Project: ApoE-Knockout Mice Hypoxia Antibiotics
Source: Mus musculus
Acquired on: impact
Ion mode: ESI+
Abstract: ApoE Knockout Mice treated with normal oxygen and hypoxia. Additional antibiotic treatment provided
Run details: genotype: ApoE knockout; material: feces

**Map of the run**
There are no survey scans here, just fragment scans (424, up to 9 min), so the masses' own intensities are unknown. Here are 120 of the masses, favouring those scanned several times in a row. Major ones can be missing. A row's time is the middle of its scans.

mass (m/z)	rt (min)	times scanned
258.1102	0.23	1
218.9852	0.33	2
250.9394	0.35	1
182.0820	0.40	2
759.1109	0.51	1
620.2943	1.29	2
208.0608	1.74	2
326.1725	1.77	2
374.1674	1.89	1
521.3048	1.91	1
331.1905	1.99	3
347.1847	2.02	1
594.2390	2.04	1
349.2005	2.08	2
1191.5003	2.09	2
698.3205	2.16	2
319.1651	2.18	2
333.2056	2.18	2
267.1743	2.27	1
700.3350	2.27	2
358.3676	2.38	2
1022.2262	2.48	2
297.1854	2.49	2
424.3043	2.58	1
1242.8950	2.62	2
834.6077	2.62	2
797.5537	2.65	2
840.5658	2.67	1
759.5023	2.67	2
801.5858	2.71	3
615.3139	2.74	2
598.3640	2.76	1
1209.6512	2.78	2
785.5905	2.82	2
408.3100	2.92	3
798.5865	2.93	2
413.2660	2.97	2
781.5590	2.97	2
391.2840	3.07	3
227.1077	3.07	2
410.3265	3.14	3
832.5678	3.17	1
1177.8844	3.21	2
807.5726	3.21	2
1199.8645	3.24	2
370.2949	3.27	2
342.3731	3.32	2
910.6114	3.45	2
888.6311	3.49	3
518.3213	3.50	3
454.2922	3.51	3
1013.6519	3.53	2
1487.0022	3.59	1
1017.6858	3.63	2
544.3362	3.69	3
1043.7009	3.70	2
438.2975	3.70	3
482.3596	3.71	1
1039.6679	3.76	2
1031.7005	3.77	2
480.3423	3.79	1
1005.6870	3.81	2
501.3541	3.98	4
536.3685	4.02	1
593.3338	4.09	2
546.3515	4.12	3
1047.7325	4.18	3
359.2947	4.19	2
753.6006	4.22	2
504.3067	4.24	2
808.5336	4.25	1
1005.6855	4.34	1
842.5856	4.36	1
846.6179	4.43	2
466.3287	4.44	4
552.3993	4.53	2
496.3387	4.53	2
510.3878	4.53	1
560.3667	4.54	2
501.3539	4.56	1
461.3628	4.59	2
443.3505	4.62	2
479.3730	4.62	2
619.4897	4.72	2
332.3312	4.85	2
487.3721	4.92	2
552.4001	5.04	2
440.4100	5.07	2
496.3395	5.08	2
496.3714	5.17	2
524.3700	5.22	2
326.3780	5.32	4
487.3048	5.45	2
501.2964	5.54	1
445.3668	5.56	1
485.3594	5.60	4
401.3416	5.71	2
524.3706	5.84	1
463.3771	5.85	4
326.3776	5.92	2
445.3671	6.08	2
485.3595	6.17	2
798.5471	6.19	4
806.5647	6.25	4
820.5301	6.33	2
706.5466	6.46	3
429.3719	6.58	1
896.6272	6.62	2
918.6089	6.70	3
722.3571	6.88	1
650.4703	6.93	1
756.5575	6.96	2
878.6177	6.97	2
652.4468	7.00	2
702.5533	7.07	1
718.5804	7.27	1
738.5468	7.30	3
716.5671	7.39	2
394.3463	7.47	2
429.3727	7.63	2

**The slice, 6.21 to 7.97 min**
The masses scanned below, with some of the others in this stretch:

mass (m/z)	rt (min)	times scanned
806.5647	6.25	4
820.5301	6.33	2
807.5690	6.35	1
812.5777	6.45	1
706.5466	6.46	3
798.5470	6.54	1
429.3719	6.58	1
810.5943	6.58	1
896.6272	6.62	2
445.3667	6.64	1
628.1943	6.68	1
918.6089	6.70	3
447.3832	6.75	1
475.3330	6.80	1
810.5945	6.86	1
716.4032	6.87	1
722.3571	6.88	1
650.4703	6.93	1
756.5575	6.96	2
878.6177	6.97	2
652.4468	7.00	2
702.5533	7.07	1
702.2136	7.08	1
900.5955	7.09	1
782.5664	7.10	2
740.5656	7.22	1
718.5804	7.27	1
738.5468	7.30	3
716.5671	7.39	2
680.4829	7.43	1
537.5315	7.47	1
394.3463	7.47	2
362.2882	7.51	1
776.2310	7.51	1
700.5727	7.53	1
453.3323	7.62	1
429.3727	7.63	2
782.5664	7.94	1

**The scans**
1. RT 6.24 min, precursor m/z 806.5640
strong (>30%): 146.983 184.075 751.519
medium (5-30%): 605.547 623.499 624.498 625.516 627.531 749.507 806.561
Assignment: Tentatively the lipid PC 38:6 (C46H80NO8P, [M+H]+).
Peaks: m/z 751.519 C42H74NO8P+•; m/z 184.075 C5H15NO4P+

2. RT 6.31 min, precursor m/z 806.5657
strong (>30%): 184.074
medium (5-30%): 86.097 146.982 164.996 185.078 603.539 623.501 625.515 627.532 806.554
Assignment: Likely formula C46H80NO8P ([M+H]+, ion C46H81NO8P+).
Peaks: m/z 603.539 C39H71O4+; m/z 184.074 C5H15NO4P+; m/z 164.996 C4H6O5P+; m/z 86.097 C5H12N+

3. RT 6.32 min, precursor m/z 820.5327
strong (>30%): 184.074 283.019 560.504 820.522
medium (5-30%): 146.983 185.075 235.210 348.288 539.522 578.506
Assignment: Best ion formula, uncertain: C40H80NNaO12P+. Another ion of the same compound would help confirm this.
Peaks: m/z 283.019 C6H13NaO9P+

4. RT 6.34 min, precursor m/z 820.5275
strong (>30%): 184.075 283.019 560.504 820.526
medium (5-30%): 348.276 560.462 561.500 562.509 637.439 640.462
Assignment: Best ion formula, uncertain: C40H80NNaO12P+. Another ion of the same compound would help confirm this.
Peaks: m/z 820.526 C40H80NNaO12P+ (precursor); m/z 637.439 C31H67NaO9P+; m/z 348.276 C18H38NO5+; m/z 283.019 C6H13NaO9P+

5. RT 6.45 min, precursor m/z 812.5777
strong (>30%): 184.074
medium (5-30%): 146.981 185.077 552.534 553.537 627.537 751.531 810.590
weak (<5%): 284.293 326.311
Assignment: Likely formula C45H82NO9P ([M+H]+, ion C45H83NO9P+).
Peaks: m/z 751.531 C43H76O8P+ (C2H7NO lost); m/z 627.537 C41H71O4+; m/z 552.534 C35H70NO3+; m/z 184.074 C5H15NO4P+

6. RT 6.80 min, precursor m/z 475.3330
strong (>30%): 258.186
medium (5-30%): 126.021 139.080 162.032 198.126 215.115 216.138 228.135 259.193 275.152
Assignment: Best ion formula, uncertain: C31H43N2O2+. This scan alone may not settle the call.
Peaks: m/z 259.193 C17H25NO+•; m/z 258.186 C17H24NO+; m/z 216.138 C14H18NO+

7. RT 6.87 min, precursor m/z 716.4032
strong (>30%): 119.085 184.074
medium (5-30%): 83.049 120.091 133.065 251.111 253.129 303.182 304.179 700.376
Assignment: Small ions: 119.085 C9H11+.

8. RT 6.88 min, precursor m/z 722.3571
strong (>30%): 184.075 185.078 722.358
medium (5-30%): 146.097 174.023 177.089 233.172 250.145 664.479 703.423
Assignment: Small ions: 146.097 C10H12N+.

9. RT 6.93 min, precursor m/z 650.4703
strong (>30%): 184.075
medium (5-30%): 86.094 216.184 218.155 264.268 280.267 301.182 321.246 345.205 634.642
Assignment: Tentatively the lipid PC 26:0 (C34H68NO8P, [M+H]+). This scan alone may not settle the call.
Peaks: m/z 301.182 C19H25O3+; m/z 264.268 C18H34N+; m/z 218.155 C14H20NO+; m/z 184.075 C5H15NO4P+

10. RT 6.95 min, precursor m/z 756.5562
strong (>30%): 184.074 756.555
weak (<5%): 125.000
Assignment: Fragments are those of a phosphatidylcholine. Mass fits PC 34:3, C42H78NO8P, as [M+H]+.
Peaks: m/z 756.555 C42H79NO8P+ (precursor); m/z 184.074 C5H15NO4P+; m/z 125.000 C2H6O4P+

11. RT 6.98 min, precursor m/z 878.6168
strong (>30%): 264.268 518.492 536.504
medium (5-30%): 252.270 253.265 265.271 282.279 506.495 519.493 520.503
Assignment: Tentatively the lipid Hex2Cer 34:1;O3 (C46H87NO14, [M+H]+).
Peaks: m/z 536.504 C34H66NO3+; m/z 518.492 C34H64NO2+; m/z 506.495 C33H64NO2+; m/z 282.279 C18H36NO+; m/z 264.268 C18H34N+; m/z 252.270 C17H34N+

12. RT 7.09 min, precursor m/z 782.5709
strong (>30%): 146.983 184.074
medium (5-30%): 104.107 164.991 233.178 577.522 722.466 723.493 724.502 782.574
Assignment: Likely the lipid PC 36:4 (C44H80NO8P, [M+H]+).
Peaks: m/z 782.574 C44H81NO8P+ (precursor); m/z 723.493 C41H72O8P+ (C3H9N lost); m/z 577.522 C37H69O4+; m/z 184.074 C5H15NO4P+; m/z 104.107 C5H14NO+

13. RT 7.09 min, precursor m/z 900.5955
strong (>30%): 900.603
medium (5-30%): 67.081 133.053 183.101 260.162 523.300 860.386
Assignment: Tentatively the lipid Hex2Cer 34:1;O3 (C46H87NO14, [M+Na]+). Another ion of the same compound would help confirm this.
Peaks: m/z 900.603 C46H87NNaO14+ (precursor); m/z 260.162 C14H23NNaO2+; m/z 183.101 C10H15O3+; m/z 133.053 C8H7NO+•

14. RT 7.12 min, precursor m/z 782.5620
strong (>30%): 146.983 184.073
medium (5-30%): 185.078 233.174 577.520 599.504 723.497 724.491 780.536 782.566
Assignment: Best ion formula, uncertain: C42H82NNaO8P+. Class: Glycerophospholipids. This scan alone may not settle the call.
Peaks: m/z 782.566 C42H82NNaO8P+ (precursor); m/z 724.491 C38H72NNaO8P+ (C4H10 lost); m/z 723.497 C39H73NaO8P+ (C3H9N lost); m/z 233.174 C12H25O4+; m/z 146.983 C2H5NaO4P+

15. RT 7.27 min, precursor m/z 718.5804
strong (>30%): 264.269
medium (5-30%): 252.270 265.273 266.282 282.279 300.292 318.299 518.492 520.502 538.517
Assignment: Likely formula C40H79NO9 ([M+H]+, ion C40H80NO9+). This scan alone may not settle the call.
Peaks: m/z 318.299 C18H40NO3+; m/z 300.292 C18H38NO2+; m/z 282.279 C18H36NO+; m/z 264.269 C18H34N+; m/z 252.270 C17H34N+

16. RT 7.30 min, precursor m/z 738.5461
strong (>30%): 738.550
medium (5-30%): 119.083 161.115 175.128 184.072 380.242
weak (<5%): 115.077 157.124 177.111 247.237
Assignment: Best ion formula, uncertain: C42H77NO7P+. This scan alone may not settle the call.

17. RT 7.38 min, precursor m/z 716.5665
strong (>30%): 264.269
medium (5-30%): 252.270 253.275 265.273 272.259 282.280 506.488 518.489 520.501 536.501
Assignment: Likely the lipid HexCer 34:1;O3 (C40H77NO9, [M+H]+).
Peaks: m/z 518.489 C38H62+•; m/z 282.280 C18H36NO+; m/z 272.259 C16H34NO2+; m/z 264.269 C18H34N+; m/z 252.270 C17H34N+

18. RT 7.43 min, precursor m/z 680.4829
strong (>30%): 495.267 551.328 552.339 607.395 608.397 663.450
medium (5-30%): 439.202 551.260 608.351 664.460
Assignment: [M+NH4]+ of C42H63O4P, probably Tris(2,4-di-tert-butylphenyl)phosphate, CC(C)(C)c1ccc(OP(=O)(Oc2ccc(C(C)(C)C)cc2C(C)(C)C)Oc2ccc(C(C)(C)C)cc2C(C)(C)C)c(C(C)(C)C)c1.
Peaks: m/z 664.460 C42H65O4P+•; m/z 608.397 C38H57O4P+•; m/z 607.395 C38H56O4P+ (C4H11N lost); m/z 552.339 C34H49O4P+•; m/z 551.328 C34H48O4P+; m/z 495.267 C30H40O4P+; m/z 439.202 C26H32O4P+
Ranked candidates for C42H63O4P [M+NH4]+: Tris(2,4-di-tert-butylphenyl)phosphate, CC(C)(C)c1ccc(OP(=O)(Oc2ccc(C(C)(C)C)cc2C(C)(C)C)Oc2ccc(C(C)(C)C)cc2C(C)(C)C)c(C(C)(C)C)c1 (0.75); other (0.25)

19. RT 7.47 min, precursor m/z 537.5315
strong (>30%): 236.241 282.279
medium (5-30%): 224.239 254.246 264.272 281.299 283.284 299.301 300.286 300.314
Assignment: Best ion formula, uncertain: C34H69N2O2+. This scan alone may not settle the call. Much of the strong signal is not assigned to this ion.

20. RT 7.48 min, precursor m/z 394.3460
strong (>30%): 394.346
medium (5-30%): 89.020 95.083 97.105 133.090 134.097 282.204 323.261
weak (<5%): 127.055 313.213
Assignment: [M+H]+ of C28H43N; best candidate, uncertain: DODPA, CC(C)(C)CC(C)(C)c1ccc(Nc2ccc(C(C)(C)CC(C)(C)C)cc2)cc1.

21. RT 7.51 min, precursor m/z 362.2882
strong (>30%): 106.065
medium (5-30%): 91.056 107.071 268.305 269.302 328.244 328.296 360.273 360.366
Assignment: Small ions: 107.071 C4H11O3+. Candidate ion formulas, none certain: C19H40NO5+, score 0.22.

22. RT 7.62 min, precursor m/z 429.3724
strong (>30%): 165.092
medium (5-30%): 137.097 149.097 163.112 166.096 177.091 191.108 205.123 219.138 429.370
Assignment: Likely formula C29H48O2 ([M+H]+, ion C29H49O2+). Class: Prenol lipids.
Peaks: m/z 429.370 C29H49O2+ (precursor); m/z 219.138 C14H19O2+; m/z 205.123 C13H17O2+; m/z 191.108 C12H15O2+; m/z 177.091 C11H13O2+; m/z 165.092 C10H13O2+; m/z 163.112 C11H15O+; m/z 149.097 C10H13O+; m/z 137.097 C9H13O+

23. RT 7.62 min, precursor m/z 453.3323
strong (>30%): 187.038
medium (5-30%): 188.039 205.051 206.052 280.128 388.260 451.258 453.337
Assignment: The ion is C28H46NaO3+. Another ion of the same compound would help confirm this.
Peaks: m/z 453.337 C28H46NaO3+ (precursor); m/z 187.038 C9H8NaO3+

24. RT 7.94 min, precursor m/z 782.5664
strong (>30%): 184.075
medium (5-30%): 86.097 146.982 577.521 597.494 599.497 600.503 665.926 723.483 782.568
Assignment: Likely the lipid PC 36:4 (C44H80NO8P, [M+H]+).
Peaks: m/z 782.568 C44H81NO8P+ (precursor); m/z 577.521 C37H69O4+; m/z 184.075 C5H15NO4P+; m/z 86.097 C5H12N+

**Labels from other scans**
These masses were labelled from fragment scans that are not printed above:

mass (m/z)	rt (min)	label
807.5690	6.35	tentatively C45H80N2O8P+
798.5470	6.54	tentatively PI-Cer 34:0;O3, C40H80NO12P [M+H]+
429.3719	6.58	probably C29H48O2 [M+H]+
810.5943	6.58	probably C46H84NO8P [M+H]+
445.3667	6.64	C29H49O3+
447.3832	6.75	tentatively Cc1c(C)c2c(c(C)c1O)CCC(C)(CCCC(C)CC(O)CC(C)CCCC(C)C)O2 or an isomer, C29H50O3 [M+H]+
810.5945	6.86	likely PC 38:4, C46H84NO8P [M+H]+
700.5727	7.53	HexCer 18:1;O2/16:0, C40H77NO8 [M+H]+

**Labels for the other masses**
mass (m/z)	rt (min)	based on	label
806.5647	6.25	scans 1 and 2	tentatively PC 38:6, C46H80NO8P [M+H]+
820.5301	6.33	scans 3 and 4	tentatively C40H80NNaO12P+
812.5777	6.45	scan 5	probably C45H82NO9P [M+H]+
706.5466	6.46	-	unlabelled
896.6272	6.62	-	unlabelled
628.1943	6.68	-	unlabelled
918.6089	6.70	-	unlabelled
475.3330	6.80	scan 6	tentatively C31H43N2O2+
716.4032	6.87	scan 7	unlabelled
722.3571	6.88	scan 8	unlabelled
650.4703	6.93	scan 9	tentatively PC 26:0, C34H68NO8P [M+H]+
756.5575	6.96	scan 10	PC 34:3, C42H78NO8P [M+H]+
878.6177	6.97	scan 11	tentatively Hex2Cer 34:1;O3, C46H87NO14 [M+H]+
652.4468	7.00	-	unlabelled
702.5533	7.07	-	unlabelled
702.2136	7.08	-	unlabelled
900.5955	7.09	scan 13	tentatively Hex2Cer 34:1;O3, C46H87NO14 [M+Na]+
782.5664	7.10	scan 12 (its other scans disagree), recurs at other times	likely PC 36:4, C44H80NO8P [M+H]+ (perhaps background, or a peak's tail)
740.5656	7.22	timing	probably [M+Na]+ of the molecule that gives 718.5804 (C40H79NO9)
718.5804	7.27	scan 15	probably C40H79NO9 [M+H]+
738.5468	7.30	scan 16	tentatively C42H77NO7P+
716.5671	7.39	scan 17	likely HexCer 34:1;O3, C40H77NO9 [M+H]+
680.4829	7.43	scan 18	likely Tris(2,4-di-tert-butylphenyl)phosphate, C42H63O4P [M+NH4]+, usually a lab contaminant
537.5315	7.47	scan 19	tentatively C34H69N2O2+ (the spectrum may be mixed)
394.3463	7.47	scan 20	tentatively DODPA, C28H43N [M+H]+, usually a lab contaminant
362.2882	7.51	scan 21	unlabelled
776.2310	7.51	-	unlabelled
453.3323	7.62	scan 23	probably C28H46NaO3+
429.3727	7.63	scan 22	probably C29H48O2 [M+H]+
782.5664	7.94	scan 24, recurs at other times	likely PC 36:4, C44H80NO8P [M+H]+ (perhaps background, or a peak's tail)

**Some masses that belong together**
- At 7.27 min, 2 masses probably come from one molecule, C40H79NO9: 718.5804 [M+H]+ and 740.5656 [M+Na]+.